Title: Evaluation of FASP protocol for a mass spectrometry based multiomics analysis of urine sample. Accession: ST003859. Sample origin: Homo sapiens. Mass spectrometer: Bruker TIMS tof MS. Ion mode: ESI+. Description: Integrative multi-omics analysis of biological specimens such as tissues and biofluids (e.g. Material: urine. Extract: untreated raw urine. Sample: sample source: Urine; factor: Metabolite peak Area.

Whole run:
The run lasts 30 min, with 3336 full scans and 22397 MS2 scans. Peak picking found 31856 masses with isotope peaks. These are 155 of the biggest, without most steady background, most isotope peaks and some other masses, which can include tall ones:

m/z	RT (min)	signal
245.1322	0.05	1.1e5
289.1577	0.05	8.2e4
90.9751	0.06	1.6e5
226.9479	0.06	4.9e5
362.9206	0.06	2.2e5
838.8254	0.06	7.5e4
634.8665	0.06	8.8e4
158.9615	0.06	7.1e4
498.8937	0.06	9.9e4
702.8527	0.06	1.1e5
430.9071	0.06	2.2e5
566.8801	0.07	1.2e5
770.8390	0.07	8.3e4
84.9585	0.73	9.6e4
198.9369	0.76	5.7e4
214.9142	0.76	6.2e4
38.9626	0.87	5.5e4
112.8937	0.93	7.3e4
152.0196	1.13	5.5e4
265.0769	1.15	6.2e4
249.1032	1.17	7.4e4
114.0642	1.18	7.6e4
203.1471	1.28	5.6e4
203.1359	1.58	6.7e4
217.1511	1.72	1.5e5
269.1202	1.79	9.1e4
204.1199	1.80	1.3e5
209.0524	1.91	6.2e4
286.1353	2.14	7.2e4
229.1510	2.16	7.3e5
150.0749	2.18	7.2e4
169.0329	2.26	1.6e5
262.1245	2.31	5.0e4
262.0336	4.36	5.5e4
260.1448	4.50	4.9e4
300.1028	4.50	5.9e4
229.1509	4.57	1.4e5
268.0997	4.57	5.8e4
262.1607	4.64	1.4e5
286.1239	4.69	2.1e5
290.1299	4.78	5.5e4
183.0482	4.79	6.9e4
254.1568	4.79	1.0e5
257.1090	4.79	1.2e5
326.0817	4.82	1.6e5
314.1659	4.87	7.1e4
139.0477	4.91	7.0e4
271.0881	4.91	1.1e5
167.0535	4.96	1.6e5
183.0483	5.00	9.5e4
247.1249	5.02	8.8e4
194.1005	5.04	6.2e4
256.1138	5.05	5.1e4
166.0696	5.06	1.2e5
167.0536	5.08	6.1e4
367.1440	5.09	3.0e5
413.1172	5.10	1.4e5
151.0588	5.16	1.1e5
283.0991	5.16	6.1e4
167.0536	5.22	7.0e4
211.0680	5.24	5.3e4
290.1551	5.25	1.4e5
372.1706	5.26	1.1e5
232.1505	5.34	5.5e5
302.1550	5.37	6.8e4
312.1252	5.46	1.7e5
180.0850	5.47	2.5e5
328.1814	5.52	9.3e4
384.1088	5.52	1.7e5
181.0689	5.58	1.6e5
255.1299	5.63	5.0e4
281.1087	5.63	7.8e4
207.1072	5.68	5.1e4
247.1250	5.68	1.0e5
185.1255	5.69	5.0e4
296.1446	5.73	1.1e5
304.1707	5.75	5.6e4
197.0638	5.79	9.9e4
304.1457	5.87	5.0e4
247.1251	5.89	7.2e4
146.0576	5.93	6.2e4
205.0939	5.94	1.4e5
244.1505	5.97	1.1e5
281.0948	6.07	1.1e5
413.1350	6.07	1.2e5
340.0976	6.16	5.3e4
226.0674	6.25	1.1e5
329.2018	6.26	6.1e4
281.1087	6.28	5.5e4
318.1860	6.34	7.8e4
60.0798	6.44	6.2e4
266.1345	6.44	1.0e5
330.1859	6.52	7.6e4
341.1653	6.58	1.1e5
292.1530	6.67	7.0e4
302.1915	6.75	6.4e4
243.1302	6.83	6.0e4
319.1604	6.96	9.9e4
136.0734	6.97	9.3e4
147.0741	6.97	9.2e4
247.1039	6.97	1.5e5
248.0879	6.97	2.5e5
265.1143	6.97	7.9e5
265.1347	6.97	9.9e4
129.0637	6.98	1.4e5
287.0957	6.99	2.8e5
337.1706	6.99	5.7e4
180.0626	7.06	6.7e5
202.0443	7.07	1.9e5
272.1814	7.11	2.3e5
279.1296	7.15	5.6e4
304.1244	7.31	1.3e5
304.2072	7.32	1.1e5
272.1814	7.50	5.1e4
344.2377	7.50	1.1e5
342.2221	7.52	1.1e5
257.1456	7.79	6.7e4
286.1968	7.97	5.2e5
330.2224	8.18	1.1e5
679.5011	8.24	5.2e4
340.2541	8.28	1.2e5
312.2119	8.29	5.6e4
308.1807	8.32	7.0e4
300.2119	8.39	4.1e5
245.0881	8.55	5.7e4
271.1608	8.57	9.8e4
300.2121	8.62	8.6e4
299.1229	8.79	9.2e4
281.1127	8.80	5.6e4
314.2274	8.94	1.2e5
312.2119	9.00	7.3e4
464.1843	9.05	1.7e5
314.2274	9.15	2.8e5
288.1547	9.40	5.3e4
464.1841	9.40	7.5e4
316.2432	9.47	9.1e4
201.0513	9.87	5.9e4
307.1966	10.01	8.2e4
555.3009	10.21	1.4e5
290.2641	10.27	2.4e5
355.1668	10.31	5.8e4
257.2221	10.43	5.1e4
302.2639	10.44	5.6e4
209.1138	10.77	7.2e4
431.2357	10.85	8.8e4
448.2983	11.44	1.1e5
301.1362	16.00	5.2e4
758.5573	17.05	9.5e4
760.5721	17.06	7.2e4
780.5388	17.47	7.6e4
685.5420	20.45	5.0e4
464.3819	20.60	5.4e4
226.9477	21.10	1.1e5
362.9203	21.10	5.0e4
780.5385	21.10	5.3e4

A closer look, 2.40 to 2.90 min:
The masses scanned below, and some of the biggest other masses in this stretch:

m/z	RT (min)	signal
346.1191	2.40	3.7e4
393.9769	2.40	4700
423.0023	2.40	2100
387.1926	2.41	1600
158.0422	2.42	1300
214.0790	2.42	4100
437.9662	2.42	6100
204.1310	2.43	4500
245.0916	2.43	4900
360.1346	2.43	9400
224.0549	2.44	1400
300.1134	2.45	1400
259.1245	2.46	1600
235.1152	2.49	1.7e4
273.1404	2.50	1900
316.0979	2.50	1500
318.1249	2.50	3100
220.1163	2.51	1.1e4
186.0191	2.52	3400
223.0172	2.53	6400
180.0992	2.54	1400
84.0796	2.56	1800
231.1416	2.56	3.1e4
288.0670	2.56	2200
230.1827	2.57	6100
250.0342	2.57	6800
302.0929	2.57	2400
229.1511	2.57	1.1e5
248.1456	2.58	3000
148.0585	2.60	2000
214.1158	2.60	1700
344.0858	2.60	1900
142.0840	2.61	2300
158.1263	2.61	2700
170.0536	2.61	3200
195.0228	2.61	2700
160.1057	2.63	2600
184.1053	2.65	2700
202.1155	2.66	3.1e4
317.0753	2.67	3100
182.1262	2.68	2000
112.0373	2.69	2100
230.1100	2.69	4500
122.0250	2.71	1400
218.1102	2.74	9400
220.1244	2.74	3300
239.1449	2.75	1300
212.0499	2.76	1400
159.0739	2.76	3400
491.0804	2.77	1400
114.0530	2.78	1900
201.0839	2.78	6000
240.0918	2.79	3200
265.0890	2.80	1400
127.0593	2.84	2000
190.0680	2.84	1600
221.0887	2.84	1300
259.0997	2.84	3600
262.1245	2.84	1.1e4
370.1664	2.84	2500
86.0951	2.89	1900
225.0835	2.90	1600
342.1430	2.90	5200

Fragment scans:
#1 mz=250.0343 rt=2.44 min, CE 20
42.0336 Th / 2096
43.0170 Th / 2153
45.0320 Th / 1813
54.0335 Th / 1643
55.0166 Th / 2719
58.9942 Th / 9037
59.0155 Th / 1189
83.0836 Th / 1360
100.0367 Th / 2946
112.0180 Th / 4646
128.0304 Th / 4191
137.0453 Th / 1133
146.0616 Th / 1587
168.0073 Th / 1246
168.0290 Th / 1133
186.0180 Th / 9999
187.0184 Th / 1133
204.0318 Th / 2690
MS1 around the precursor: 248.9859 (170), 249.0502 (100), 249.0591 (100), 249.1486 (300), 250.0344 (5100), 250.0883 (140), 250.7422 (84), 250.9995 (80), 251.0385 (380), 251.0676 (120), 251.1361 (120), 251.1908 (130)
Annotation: Tentative composition C8H12NO6S+. This scan alone may not settle the call. Estimated probability 0.84.
Peaks:
42.0336 C2H4N+
43.0170 C2H3O+
45.0320 C2H5O+
54.0335 C3H4N+ (C5H8O6S lost)
55.0166 C3H3O+ (C5H9NO5S lost)
58.9942 C2H3S+ (C6H9NO6 lost)
83.0836 C6H11+ (C2HNO6S lost)
137.0453 C4H9O5+ (C4H3NOS lost)
168.0290 C7H6NO4+
204.0318 C7H10NO4S+ (CH2O2 lost)

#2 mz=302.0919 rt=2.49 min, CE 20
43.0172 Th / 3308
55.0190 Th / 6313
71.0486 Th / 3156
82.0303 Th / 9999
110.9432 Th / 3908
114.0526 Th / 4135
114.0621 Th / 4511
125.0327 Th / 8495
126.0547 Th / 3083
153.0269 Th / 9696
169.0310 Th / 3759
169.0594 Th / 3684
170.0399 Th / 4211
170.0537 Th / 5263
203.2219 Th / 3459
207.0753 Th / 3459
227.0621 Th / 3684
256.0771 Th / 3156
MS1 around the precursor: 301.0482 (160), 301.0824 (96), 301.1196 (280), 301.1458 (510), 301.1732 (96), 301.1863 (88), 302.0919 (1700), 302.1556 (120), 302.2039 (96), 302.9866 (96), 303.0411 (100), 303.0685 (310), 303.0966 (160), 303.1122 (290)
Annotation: Mass differences fit C2H5NO2 to 227.0621. Fragments with one fitting formula: 55.0190 C3H3O+, 43.0172 C2H3O+. No confident formula. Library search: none.

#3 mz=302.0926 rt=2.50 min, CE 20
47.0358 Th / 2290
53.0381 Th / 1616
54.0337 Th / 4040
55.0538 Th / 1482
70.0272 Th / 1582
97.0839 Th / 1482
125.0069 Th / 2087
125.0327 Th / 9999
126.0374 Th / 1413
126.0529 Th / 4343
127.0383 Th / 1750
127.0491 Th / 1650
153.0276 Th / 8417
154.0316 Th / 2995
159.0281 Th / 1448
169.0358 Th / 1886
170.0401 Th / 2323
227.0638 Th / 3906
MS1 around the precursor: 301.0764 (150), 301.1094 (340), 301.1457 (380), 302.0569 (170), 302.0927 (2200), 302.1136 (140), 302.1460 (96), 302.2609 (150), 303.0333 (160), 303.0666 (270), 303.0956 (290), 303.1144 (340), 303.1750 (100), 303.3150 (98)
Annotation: Tentative composition C11H16N3O7+. This scan alone may not settle the call. Estimated probability 0.70.
Peaks:
53.0381 C4H5+
54.0337 C3H4N+
55.0538 C4H7+
70.0272 C3H4NO+
125.0327 C5H5N2O2+ (C6H11NO5 lost)
126.0529 C6H8NO2+ (C5H8N2O5 lost)
127.0491 C5H7N2O2+ (C6H9NO5 lost)
153.0276 C6H5N2O3+ (C5H11NO4 lost)
159.0281 C6H7O5+ (C5H9N3O2 lost)
227.0638 C9H11N2O5+ (C2H5NO2 lost)
Chance of each structure for C11H15N3O7 [M+H]+:
5-Carbamoylmethyl uridine, NC(=O)Cc1cn(C2OC(CO)C(O)C2O)c(=O)[nH]c1=O, p=0.18
Nc1nc(=O)n(C2OC(CO)C(O)C2O)cc1C(=O)CO, p=0.05
not listed, p=0.77

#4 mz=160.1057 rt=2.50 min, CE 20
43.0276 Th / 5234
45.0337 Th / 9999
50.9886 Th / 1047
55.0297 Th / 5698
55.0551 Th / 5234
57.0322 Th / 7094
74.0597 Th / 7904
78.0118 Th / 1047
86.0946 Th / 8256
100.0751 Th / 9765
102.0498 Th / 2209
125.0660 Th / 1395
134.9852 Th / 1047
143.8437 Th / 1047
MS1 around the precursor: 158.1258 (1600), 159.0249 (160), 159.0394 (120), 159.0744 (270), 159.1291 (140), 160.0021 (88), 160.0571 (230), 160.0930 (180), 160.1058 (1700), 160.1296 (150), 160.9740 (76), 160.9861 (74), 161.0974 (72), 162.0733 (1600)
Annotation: Ion C6H14N3O2+, likely [M+H]+ of C6H13N3O2; structure open. This scan alone may not settle the call. Estimated probability 0.89.
Peaks:
45.0337 C2H5O+ (C4H9N3O lost)
55.0297 C2H3N2+ (C4H11NO2 lost)
55.0551 C4H7+ (C2H7N3O2 lost)
57.0322 C3H5O+ (C3H9N3O lost)
74.0597 C3H8NO+ (C3H6N2O lost)
86.0946 C5H12N+ (CH2N2O2 lost)
100.0751 C5H10NO+ (CH4N2O lost)
Chance of each structure for C6H13N3O2 [M+H]+:
delta-guanidinovaleric acid, N=C(N)NCCCCC(=O)O, p=0.23
not listed, p=0.77

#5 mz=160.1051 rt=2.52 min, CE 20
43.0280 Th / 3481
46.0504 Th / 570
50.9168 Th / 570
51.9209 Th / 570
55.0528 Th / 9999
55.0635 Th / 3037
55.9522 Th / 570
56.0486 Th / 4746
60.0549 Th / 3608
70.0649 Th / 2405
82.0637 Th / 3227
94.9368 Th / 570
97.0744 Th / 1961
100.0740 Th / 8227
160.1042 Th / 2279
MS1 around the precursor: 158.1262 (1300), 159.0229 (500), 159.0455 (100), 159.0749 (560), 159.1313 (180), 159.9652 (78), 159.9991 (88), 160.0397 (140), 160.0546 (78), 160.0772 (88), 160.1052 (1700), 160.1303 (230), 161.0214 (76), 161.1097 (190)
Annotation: Ion C6H14N3O2+, likely [M+H]+ of C6H13N3O2; structure open. This scan alone may not settle the call. Estimated probability 0.90.
Peaks:
55.0528 C4H7+ (C2H7N3O2 lost)
56.0486 C3H6N+ (C3H8N2O2 lost)
70.0649 C4H8N+ (C2H6N2O2 lost)
82.0637 C5H8N+ (CH6N2O2 lost)
97.0744 C5H9N2+ (CH5NO2 lost)
100.0740 C5H10NO+ (CH4N2O lost)
Chance of each structure for C6H13N3O2 [M+H]+:
delta-guanidinovaleric acid, N=C(N)NCCCCC(=O)O, p=0.26
not listed, p=0.74

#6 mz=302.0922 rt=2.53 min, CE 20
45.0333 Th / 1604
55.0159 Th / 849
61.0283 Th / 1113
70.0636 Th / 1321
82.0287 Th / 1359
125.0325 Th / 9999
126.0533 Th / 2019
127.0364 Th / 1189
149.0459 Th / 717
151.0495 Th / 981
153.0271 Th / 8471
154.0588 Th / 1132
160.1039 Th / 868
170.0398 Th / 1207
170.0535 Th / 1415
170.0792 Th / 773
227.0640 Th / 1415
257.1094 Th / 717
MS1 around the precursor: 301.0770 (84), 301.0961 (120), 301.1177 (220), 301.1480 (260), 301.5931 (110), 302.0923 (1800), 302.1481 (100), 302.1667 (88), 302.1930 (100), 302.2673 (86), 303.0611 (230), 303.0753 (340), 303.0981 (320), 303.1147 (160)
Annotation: Mass differences fit C5H8O4 to 170.0535. Fragments with one fitting formula: 70.0636 C4H8N+, 61.0283 C2H5O2+, 55.0159 C3H3O+, 45.0333 C2H5O+. No confident formula. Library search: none.

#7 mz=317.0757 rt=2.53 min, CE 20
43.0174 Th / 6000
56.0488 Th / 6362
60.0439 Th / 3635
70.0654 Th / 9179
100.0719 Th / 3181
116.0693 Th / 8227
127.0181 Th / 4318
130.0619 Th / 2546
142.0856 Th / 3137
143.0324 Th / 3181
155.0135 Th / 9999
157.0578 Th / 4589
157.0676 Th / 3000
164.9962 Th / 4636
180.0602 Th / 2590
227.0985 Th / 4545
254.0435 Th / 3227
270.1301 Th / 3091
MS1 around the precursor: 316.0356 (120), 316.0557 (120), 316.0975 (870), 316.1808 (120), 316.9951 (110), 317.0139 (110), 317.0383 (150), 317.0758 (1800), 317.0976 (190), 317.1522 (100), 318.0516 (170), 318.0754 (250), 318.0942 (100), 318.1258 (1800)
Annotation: Fragments with one fitting formula: 116.0693 C5H10NO2+, 70.0654 C4H8N+, 60.0439 C2H6NO+, 56.0488 C3H6N+, 43.0174 C2H3O+. Often a marker: 70.0654 (proline immonium); isomers are possible. Formula candidates: C10H18N2NaO6S+ 0.12. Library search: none.

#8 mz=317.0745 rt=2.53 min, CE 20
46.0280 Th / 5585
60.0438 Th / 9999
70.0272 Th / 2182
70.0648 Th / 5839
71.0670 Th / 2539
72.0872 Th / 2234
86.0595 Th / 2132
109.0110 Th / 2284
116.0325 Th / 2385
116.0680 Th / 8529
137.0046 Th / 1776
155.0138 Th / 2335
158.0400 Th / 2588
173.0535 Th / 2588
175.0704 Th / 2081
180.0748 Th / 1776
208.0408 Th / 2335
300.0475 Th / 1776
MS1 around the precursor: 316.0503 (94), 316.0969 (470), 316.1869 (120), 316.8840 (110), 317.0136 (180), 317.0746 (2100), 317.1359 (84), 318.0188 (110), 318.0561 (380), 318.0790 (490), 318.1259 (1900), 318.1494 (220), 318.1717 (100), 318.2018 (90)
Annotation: Mass differences fit NH3 to 300.0475. Fragments with one fitting formula: 116.0325 C4H6NO3+, 86.0595 C4H8NO+, 70.0648 C4H8N+, 70.0272 C3H4NO+, 60.0438 C2H6NO+. Often a marker: 70.0648 (proline immonium); isomers are possible. Formula candidates: C10H13N4O8+ 0.12. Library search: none.

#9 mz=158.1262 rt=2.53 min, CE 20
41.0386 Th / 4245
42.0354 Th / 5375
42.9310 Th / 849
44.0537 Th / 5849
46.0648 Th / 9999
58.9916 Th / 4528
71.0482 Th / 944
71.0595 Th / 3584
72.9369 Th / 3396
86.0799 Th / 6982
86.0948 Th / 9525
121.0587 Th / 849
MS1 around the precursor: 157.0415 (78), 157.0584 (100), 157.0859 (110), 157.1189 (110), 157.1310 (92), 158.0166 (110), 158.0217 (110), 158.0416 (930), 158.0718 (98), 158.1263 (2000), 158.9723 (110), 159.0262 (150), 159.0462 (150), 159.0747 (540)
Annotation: Ion C7H16N3O+, likely [M+H]+ of C7H15N3O; structure open. This scan alone may not settle the call. Estimated probability 0.75.
Peaks:
41.0386 C3H5+ (C4H11N3O lost)
42.0354 C2H4N+ (C5H12N2O lost)
46.0648 C2H8N+ (C5H8N2O lost)
71.0482 C4H7O+ (C3H9N3 lost)
71.0595 C3H7N2+ (C4H9NO lost)
86.0948 C5H12N+ (C2H4N2O lost)

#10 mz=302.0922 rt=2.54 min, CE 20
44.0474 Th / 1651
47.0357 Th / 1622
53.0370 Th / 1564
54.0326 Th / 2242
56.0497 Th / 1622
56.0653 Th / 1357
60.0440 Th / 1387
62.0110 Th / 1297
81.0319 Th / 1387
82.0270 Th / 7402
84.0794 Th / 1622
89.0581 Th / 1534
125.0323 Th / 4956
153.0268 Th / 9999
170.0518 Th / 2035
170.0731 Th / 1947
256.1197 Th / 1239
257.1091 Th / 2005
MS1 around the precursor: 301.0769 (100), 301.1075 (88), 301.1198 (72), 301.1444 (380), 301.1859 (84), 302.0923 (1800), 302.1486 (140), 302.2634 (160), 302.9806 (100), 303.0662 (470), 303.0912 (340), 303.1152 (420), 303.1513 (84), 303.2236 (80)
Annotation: Mass differences fit C5H8O4 to 170.0518. Fragments with one fitting formula: 89.0581 C4H9O2+, 84.0794 C5H10N+, 60.0440 C2H6NO+, 56.0497 C3H6N+, 54.0326 C3H4N+, 44.0474 C2H6N+. Often a marker: 89.0581 (polyethylene glycol unit), 84.0794 (lysine or pipecolate immonium); isomers are possible. No confident formula. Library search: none.

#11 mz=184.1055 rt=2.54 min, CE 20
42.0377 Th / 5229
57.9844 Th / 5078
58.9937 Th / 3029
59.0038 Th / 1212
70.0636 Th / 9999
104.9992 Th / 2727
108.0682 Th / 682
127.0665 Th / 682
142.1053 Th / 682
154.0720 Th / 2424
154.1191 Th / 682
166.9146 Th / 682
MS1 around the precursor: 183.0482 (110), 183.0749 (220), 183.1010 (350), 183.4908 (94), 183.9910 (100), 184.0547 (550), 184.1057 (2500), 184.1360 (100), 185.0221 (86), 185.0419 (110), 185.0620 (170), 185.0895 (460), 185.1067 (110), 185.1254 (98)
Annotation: The ion is C8H14N3O2+. This scan alone may not settle the call. Some main peaks are unassigned, so the spectrum may be mixed.

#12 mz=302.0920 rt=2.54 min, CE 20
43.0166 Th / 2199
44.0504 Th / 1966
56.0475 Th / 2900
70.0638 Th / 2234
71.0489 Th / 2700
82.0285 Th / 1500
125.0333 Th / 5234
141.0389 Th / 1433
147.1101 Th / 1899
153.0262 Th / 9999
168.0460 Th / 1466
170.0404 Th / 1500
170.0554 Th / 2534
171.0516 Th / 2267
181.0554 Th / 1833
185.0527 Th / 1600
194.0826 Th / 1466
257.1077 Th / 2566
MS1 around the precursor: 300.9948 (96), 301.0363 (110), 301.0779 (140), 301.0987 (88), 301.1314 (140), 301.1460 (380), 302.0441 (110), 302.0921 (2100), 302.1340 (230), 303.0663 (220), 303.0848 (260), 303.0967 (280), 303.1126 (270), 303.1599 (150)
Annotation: Fragments with one fitting formula: 70.0638 C4H8N+, 56.0475 C3H6N+, 44.0504 C2H6N+, 43.0166 C2H3O+. Often a marker: 70.0638 (proline immonium); isomers are possible. No confident formula. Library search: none.

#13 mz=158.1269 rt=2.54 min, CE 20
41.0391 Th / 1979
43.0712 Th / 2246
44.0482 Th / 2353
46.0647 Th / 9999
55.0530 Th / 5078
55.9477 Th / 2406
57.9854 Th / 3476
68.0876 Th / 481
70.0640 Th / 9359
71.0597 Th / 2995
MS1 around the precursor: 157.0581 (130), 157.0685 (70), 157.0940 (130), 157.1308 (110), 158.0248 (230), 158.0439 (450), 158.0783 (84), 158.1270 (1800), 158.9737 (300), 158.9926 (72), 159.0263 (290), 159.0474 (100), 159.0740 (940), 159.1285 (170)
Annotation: Ion C7H16N3O+, likely [M+H]+ of C7H15N3O; structure open. This scan alone may not settle the call. Estimated probability 0.83.
Peaks:
41.0391 C3H5+ (C4H11N3O lost)
44.0482 C2H6N+ (C5H10N2O lost)
46.0647 C2H8N+ (C5H8N2O lost)
55.0530 C4H7+ (C3H9N3O lost)
70.0640 C4H8N+ (C3H8N2O lost)
71.0597 C3H7N2+ (C4H9NO lost)

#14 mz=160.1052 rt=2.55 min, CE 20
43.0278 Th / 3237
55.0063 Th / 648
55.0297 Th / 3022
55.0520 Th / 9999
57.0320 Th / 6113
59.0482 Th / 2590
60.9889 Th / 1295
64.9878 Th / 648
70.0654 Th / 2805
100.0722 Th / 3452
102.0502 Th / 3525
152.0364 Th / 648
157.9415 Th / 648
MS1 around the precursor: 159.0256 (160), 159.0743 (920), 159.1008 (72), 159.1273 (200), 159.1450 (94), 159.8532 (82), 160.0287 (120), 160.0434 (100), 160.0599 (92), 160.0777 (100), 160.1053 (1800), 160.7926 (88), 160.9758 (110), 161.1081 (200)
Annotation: The ion is C6H14N3O2+. This scan alone may not settle the call. Some main peaks are unassigned, so the spectrum may be mixed.

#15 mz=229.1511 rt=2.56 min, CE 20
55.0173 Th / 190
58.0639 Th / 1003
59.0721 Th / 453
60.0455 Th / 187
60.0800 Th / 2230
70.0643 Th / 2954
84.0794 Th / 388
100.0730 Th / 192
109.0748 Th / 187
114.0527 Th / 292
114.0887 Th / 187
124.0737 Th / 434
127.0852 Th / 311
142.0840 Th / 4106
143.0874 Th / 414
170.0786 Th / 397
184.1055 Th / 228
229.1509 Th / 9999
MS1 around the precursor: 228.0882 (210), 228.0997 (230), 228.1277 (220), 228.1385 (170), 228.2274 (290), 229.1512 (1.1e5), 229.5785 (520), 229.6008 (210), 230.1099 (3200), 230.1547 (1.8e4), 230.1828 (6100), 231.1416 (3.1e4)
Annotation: [M]+ of C11H21N2O3; best candidate, uncertain: Tmap, CC(C(=O)N1CCCC1C(=O)[O-])[N+](C)(C)C. Estimated probability 0.68.
Peaks:
55.0173 C3H3O+ (C8H18N2O2 lost)
58.0639 C3H8N+ (C8H13NO3 lost)
60.0455 C2H6NO+ (C9H15NO2 lost)
60.0800 C3H10N+ (C8H11NO3 lost)
70.0643 C4H8N+ (C7H13NO3 lost)
84.0794 C5H10N+ (C6H11NO3 lost)
109.0748 C6H9N2+ (C5H12O3 lost)
114.0527 C5H8NO2+ (C6H13NO lost)
124.0737 C7H10NO+ (C4H11NO2 lost)
127.0852 C6H11N2O+ (C5H10O2 lost)
142.0840 C7H12NO2+ (C4H9NO lost)
170.0786 C8H12NO3+ (C3H9N lost)
229.1509 precursor
Chance of each structure for C11H20N2O3 [M]+:
Tmap, CC(C(=O)N1CCCC1C(=O)[O-])[N+](C)(C)C, p=0.68
not listed, p=0.32

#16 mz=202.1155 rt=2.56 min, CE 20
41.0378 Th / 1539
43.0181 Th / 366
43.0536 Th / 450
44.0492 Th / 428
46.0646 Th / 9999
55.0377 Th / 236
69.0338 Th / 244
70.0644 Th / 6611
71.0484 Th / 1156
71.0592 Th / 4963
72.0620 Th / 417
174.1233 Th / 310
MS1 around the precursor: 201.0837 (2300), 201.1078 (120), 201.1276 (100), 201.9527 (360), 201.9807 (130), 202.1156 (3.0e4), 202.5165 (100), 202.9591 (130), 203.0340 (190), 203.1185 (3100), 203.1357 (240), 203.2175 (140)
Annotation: [M+H]+ of C8H15N3O3; best candidate, uncertain: 2-Oxo-5-(3,3-dimethylguanidine-1-yl)pentanoic acid, CN(C)C(N)=NCCCC(=O)C(=O)O. Estimated probability 0.67. Class: Carboxylic acids and derivatives.
Peaks:
41.0378 C3H5+ (C5H11N3O3 lost)
43.0536 C3H7+ (C5H9N3O3 lost)
44.0492 C2H6N+ (C6H10N2O3 lost)
46.0646 C2H8N+ (C6H8N2O3 lost)
70.0644 C4H8N+ (C4H8N2O3 lost)
71.0484 C4H7O+ (C4H9N3O2 lost)
71.0592 C3H7N2+ (C5H9NO3 lost)
Chance of each structure for C8H15N3O3 [M+H]+:
2-Oxo-5-(3,3-dimethylguanidine-1-yl)pentanoic acid, CN(C)C(N)=NCCCC(=O)C(=O)O, p=0.67
CN(C)NC=NCCCC(=O)C(=O)O, p=0.05
not listed, p=0.28

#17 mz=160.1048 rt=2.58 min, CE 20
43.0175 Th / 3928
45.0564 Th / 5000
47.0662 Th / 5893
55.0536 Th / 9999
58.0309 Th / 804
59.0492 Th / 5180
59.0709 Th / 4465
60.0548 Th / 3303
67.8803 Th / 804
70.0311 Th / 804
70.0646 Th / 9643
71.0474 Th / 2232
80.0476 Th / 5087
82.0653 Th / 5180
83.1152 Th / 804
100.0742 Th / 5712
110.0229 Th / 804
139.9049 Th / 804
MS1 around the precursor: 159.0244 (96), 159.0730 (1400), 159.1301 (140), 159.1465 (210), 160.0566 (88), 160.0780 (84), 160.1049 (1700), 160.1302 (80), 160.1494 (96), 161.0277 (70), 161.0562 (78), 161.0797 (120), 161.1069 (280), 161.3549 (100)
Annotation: No confident formula. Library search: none.

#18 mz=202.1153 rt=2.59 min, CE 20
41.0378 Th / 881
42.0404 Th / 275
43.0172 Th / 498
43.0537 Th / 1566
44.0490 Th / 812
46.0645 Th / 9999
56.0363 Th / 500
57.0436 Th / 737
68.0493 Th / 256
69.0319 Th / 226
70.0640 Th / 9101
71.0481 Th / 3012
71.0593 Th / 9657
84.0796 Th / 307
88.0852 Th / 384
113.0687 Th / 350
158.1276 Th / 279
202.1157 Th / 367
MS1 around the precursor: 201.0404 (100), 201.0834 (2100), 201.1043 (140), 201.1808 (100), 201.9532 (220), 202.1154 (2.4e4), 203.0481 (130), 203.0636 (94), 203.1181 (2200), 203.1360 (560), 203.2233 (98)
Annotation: [M+H]+ of C8H15N3O3; best candidate, uncertain: 2-Oxo-5-(3,3-dimethylguanidine-1-yl)pentanoic acid, CN(C)C(N)=NCCCC(=O)C(=O)O. Estimated probability 0.67. Class: Carboxylic acids and derivatives.
Peaks:
41.0378 C3H5+ (C5H11N3O3 lost)
43.0172 C2H3O+ (C6H13N3O2 lost)
43.0537 C3H7+ (C5H9N3O3 lost)
44.0490 C2H6N+ (C6H10N2O3 lost)
46.0645 C2H8N+ (C6H8N2O3 lost)
57.0436 C2H5N2+ (C6H11NO3 lost)
70.0640 C4H8N+ (C4H8N2O3 lost)
71.0481 C4H7O+ (C4H9N3O2 lost)
71.0593 C3H7N2+ (C5H9NO3 lost)
202.1157 precursor
Chance of each structure for C8H15N3O3 [M+H]+:
2-Oxo-5-(3,3-dimethylguanidine-1-yl)pentanoic acid, CN(C)C(N)=NCCCC(=O)C(=O)O, p=0.67
CN(C)NC=NCCCC(=O)C(=O)O, p=0.05
not listed, p=0.28

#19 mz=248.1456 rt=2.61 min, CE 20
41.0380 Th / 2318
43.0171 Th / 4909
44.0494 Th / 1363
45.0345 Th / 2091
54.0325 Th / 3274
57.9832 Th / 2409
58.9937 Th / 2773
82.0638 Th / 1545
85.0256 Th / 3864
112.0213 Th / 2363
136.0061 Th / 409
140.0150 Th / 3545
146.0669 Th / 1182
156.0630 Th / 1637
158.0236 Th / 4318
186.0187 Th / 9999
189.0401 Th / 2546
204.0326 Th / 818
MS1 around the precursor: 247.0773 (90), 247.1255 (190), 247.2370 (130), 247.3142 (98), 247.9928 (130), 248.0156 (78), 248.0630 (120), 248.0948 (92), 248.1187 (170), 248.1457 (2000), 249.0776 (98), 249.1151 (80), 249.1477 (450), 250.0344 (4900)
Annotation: Fragments with one fitting formula: 54.0325 C3H4N+, 45.0345 C2H5O+, 44.0494 C2H6N+, 43.0171 C2H3O+, 41.0380 C3H5+. No confident formula. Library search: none.

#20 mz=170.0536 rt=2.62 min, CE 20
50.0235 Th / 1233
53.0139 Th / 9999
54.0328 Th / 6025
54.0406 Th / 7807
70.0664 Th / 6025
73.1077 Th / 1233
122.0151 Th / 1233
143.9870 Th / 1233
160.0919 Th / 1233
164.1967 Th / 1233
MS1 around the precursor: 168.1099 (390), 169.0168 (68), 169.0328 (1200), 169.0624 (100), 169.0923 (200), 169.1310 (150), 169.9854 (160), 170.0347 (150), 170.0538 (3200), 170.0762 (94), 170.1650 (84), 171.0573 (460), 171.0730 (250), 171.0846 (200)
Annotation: Fragments with one fitting formula: 54.0328 C3H4N+. No confident formula. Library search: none.

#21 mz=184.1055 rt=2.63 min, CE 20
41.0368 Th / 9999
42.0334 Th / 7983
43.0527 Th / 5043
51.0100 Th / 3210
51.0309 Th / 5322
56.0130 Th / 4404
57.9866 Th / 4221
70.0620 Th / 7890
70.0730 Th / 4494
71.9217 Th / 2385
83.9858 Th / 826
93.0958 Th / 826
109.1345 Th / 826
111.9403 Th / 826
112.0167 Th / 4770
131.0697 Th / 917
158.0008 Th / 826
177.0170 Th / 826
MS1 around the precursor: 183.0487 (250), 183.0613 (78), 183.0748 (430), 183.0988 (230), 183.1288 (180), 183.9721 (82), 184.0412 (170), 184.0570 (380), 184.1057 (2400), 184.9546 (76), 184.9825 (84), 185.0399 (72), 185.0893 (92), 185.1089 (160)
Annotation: The ion is C8H14N3O2+. This scan alone may not settle the call. Estimated probability 0.91.
Peaks:
41.0368 C3H5+ (C5H9N3O2 lost)
42.0334 C2H4N+ (C6H10N2O2 lost)
43.0527 C3H7+ (C5H7N3O2 lost)
56.0130 C2H2NO+ (C6H12N2O lost)

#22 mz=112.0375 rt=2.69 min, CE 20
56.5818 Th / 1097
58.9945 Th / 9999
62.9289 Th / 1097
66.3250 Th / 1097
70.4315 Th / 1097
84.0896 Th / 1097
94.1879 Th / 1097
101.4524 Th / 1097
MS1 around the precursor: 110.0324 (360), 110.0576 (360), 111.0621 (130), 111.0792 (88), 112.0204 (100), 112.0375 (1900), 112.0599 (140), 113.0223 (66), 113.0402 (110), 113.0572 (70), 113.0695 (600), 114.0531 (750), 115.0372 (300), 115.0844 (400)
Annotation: The ion is C5H6NO2+. This scan alone may not settle the call. Some main peaks are unassigned, so the spectrum may be mixed.

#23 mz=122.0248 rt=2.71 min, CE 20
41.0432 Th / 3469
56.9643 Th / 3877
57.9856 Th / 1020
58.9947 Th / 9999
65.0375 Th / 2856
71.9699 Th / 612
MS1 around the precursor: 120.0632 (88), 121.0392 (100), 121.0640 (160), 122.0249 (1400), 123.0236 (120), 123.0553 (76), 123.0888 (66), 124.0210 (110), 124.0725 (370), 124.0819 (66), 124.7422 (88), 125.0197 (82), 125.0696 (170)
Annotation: The ion is C3H8NO2S+. This scan alone may not settle the call. Estimated probability 0.96.
Peaks:
58.9947 C2H3S+ (CH5NO2 lost)

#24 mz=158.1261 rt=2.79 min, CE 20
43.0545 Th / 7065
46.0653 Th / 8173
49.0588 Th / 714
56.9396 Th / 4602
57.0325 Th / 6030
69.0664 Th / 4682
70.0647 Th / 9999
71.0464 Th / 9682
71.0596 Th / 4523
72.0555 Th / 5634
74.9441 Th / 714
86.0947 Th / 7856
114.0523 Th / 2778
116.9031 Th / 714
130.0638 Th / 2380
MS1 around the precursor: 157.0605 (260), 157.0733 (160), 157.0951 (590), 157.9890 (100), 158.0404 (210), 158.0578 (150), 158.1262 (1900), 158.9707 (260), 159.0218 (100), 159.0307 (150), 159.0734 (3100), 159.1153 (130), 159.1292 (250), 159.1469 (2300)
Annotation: Tentative composition C7H16N3O+. This scan alone may not settle the call. Estimated probability 0.90.
Peaks:
43.0545 C3H7+ (C4H9N3O lost)
46.0653 C2H8N+ (C5H8N2O lost)
57.0325 C3H5O+ (C4H11N3 lost)
70.0647 C4H8N+ (C3H8N2O lost)
71.0596 C3H7N2+ (C4H9NO lost)
86.0947 C5H12N+ (C2H4N2O lost)

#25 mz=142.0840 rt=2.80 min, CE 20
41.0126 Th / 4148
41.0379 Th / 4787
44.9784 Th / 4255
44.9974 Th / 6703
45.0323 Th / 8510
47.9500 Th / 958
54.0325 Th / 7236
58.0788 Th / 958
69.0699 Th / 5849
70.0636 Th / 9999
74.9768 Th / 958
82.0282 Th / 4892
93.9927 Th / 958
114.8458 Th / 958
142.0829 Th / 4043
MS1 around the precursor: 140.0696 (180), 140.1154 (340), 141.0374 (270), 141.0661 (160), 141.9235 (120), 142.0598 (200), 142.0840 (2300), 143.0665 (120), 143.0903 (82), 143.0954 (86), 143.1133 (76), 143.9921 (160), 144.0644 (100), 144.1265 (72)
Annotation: Tentative composition C7H12NO2+. This scan alone may not settle the call. Estimated probability 0.67.
Peaks:
41.0379 C3H5+ (C4H7NO2 lost)
44.9974 CHO2+ (C6H11N lost)
45.0323 C2H5O+ (C5H7NO lost)
54.0325 C3H4N+ (C4H8O2 lost)
69.0699 C5H9+ (C2H3NO2 lost)
70.0636 C4H8N+ (C3H4O2 lost)
82.0282 C4H4NO+ (C3H8O lost)

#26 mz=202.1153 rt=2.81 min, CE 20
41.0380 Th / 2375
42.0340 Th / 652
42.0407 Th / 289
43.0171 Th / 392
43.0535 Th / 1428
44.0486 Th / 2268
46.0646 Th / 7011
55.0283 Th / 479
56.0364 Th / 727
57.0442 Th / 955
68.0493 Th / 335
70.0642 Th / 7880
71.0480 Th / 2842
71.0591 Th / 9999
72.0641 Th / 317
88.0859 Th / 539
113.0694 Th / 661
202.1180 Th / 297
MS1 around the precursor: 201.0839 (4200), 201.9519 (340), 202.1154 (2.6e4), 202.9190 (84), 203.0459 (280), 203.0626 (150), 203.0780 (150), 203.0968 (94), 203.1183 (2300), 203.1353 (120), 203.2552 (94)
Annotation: [M+H]+ of C8H15N3O3; best candidate, uncertain: 2-Oxo-5-(3,3-dimethylguanidine-1-yl)pentanoic acid, CN(C)C(N)=NCCCC(=O)C(=O)O. Estimated probability 0.66. Class: Carboxylic acids and derivatives.
Peaks:
41.0380 C3H5+ (C5H11N3O3 lost)
42.0340 C2H4N+ (C6H12N2O3 lost)
43.0535 C3H7+ (C5H9N3O3 lost)
44.0486 C2H6N+ (C6H10N2O3 lost)
46.0646 C2H8N+ (C6H8N2O3 lost)
55.0283 C2H3N2+ (C6H13NO3 lost)
57.0442 C2H5N2+ (C6H11NO3 lost)
70.0642 C4H8N+ (C4H8N2O3 lost)
71.0480 C4H7O+ (C4H9N3O2 lost)
71.0591 C3H7N2+ (C5H9NO3 lost)
88.0859 C3H10N3+ (C5H6O3 lost)
113.0694 C5H9N2O+ (C3H7NO2 lost)
202.1180 precursor
Chance of each structure for C8H15N3O3 [M+H]+:
2-Oxo-5-(3,3-dimethylguanidine-1-yl)pentanoic acid, CN(C)C(N)=NCCCC(=O)C(=O)O, p=0.66
CN(C)NC=NCCCC(=O)C(=O)O, p=0.05
not listed, p=0.29

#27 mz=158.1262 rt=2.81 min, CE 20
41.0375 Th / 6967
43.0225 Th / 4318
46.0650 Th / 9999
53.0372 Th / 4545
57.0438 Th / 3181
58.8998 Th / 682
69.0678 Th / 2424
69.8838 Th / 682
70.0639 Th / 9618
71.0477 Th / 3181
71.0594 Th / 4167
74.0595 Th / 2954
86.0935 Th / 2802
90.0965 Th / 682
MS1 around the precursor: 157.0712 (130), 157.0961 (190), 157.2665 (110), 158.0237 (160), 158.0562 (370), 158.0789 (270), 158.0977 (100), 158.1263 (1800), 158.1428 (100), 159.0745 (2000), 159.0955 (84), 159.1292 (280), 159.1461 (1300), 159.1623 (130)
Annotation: Ion C7H16N3O+, likely [M+H]+ of C7H15N3O; structure open. Estimated probability 0.85.
Peaks:
41.0375 C3H5+ (C4H11N3O lost)
46.0650 C2H8N+ (C5H8N2O lost)
53.0372 C4H5+ (C3H11N3O lost)
57.0438 C2H5N2+ (C5H11NO lost)
69.0678 C5H9+ (C2H7N3O lost)
70.0639 C4H8N+ (C3H8N2O lost)
71.0477 C4H7O+ (C3H9N3 lost)
71.0594 C3H7N2+ (C4H9NO lost)
74.0595 C3H8NO+ (C4H8N2 lost)

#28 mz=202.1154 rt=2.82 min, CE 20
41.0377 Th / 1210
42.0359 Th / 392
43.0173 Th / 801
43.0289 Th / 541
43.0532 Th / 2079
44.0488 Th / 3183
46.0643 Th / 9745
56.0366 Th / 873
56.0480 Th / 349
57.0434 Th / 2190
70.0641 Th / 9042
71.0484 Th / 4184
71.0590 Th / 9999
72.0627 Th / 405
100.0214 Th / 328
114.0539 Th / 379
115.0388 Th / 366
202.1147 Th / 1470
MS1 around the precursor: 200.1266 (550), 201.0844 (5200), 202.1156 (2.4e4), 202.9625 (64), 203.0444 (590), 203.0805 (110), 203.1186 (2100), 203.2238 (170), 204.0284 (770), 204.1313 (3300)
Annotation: [M+H]+ of C8H15N3O3; best candidate, uncertain: 2-Oxo-5-(3,3-dimethylguanidine-1-yl)pentanoic acid, CN(C)C(N)=NCCCC(=O)C(=O)O. Estimated probability 0.66. Class: Carboxylic acids and derivatives.
Peaks:
41.0377 C3H5+ (C5H11N3O3 lost)
43.0173 C2H3O+ (C6H13N3O2 lost)
43.0532 C3H7+ (C5H9N3O3 lost)
44.0488 C2H6N+ (C6H10N2O3 lost)
46.0643 C2H8N+ (C6H8N2O3 lost)
57.0434 C2H5N2+ (C6H11NO3 lost)
70.0641 C4H8N+ (C4H8N2O3 lost)
71.0484 C4H7O+ (C4H9N3O2 lost)
71.0590 C3H7N2+ (C5H9NO3 lost)
Chance of each structure for C8H15N3O3 [M+H]+:
2-Oxo-5-(3,3-dimethylguanidine-1-yl)pentanoic acid, CN(C)C(N)=NCCCC(=O)C(=O)O, p=0.66
CN(C)NC=NCCCC(=O)C(=O)O, p=0.05
not listed, p=0.29

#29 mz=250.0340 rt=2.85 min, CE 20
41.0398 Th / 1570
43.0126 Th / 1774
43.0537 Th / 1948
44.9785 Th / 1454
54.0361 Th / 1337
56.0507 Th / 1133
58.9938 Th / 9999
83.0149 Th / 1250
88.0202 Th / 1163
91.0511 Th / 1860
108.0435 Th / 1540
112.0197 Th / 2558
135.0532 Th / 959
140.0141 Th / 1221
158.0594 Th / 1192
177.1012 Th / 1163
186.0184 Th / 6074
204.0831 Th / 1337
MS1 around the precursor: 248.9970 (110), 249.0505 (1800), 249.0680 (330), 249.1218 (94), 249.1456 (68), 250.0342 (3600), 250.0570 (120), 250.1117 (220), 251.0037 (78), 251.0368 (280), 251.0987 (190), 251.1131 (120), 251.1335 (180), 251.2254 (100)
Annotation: Tentative composition C8H12NO6S+. This scan alone may not settle the call. Estimated probability 0.78.
Peaks:
41.0398 C3H5+
43.0537 C3H7+
44.9785 CHS+
56.0507 C3H6N+ (C5H6O6S lost)
58.9938 C2H3S+ (C6H9NO6 lost)
88.0202 C3H6NS+ (C5H6O6 lost)
108.0435 C6H6NO+ (C2H6O5S lost)
112.0197 C5H6NS+ (C3H6O6 lost)
140.0141 C6H6NOS+ (C2H6O5 lost)

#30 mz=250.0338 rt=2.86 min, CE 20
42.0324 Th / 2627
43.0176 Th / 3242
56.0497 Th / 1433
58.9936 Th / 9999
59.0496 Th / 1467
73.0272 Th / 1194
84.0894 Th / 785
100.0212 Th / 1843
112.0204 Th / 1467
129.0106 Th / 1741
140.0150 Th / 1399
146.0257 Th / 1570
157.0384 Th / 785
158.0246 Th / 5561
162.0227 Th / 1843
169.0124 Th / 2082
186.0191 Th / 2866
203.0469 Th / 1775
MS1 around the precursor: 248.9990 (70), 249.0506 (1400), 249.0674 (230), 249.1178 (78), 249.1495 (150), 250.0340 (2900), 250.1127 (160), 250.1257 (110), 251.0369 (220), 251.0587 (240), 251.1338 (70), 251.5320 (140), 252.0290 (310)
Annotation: Tentative composition C8H12NO6S+. This scan alone may not settle the call. Estimated probability 0.87.
Peaks:
42.0324 C2H4N+
43.0176 C2H3O+
56.0497 C3H6N+ (C5H6O6S lost)
58.9936 C2H3S+ (C6H9NO6 lost)
59.0496 C3H7O+ (C5H5NO5S lost)
73.0272 C3H5O2+ (C5H7NO4S lost)
100.0212 C4H6NS+ (C4H6O6 lost)
112.0204 C5H6NS+ (C3H6O6 lost)
140.0150 C6H6NOS+ (C2H6O5 lost)
146.0257 C5H8NO2S+ (C3H4O4 lost)
158.0246 C6H8NO2S+ (C2H4O4 lost)
162.0227 C5H8NO3S+ (C3H4O3 lost)
169.0124 C7H5O5+
186.0191 C7H8NO3S+ (CH2O2 + H2O lost)

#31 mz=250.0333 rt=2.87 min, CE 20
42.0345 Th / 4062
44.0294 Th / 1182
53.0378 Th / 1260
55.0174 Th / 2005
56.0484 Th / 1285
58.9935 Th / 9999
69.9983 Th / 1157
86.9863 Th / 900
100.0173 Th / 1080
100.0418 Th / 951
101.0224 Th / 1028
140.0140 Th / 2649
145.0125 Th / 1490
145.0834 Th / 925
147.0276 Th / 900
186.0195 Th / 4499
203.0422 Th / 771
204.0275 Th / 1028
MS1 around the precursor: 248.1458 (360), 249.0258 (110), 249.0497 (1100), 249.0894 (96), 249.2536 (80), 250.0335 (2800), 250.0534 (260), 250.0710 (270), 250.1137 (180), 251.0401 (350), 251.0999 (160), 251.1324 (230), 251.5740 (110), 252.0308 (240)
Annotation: Tentative composition C8H12NO6S+. This scan alone may not settle the call. Estimated probability 0.79.
Peaks:
42.0345 C2H4N+
53.0378 C4H5+ (C4H7NO6S lost)
55.0174 C3H3O+ (C5H9NO5S lost)
56.0484 C3H6N+ (C5H6O6S lost)
58.9935 C2H3S+ (C6H9NO6 lost)
101.0224 C4H5O3+ (C4H7NO3S lost)
140.0140 C6H6NOS+ (C2H6O5 lost)
145.0125 C5H5O5+ (C3H7NOS lost)
147.0276 C5H7O5+ (C3H5NOS lost)
186.0195 C7H8NO3S+ (CH2O2 + H2O lost)

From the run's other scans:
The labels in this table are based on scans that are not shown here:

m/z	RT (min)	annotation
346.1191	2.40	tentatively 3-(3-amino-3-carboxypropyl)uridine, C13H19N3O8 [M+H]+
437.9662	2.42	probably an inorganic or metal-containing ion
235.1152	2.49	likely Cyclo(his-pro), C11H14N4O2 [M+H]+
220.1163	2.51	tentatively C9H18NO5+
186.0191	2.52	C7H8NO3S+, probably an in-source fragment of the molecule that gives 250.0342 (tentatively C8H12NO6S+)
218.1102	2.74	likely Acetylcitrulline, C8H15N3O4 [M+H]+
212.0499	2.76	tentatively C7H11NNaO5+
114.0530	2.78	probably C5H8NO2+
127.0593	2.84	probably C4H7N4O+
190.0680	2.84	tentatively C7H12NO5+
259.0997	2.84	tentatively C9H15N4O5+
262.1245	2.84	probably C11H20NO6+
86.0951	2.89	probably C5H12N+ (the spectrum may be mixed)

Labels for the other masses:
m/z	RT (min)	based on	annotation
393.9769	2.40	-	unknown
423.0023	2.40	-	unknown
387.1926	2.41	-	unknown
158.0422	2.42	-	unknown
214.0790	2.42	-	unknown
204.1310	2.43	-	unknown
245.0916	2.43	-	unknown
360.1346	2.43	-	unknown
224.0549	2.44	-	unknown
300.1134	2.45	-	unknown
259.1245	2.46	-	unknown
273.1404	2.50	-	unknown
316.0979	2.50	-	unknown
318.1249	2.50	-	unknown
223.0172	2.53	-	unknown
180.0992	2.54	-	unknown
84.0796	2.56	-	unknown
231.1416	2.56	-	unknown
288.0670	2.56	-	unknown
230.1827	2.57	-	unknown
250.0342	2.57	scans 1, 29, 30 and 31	tentatively C8H12NO6S+
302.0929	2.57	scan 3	tentatively C11H16N3O7+
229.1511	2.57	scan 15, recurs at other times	tentatively Tmap, C11H21N2O3 [M]+ (perhaps background, or a peak's tail)
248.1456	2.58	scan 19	unknown
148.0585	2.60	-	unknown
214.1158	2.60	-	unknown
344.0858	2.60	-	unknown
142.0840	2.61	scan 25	tentatively C7H12NO2+
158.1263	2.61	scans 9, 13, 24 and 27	probably C7H15N3O [M+H]+
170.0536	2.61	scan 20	unknown
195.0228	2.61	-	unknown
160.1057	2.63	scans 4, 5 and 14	probably C6H13N3O2 [M+H]+
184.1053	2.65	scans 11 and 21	probably C8H14N3O2+ (the spectrum may be mixed)
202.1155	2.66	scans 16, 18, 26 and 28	tentatively 2-Oxo-5-(3,3-dimethylguanidine-1-yl)pentanoic acid, C8H15N3O3 [M+H]+
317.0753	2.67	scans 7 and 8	unknown
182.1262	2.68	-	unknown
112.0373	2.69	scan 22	probably C5H6NO2+ (the spectrum may be mixed)
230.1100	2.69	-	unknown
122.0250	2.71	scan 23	probably C3H8NO2S+
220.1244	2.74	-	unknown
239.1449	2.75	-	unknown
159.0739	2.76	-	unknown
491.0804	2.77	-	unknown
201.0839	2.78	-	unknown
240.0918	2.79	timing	probably [M+Na]+ of the molecule that gives 218.1102 (likely Acetylcitrulline)
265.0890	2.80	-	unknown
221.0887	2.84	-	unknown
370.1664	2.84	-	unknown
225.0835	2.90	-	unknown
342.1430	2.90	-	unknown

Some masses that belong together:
- At 2.74 min, 2 masses probably come from one molecule, likely Acetylcitrulline (C8H15N3O4): 218.1102 [M+H]+ and 240.0918 [M+Na]+.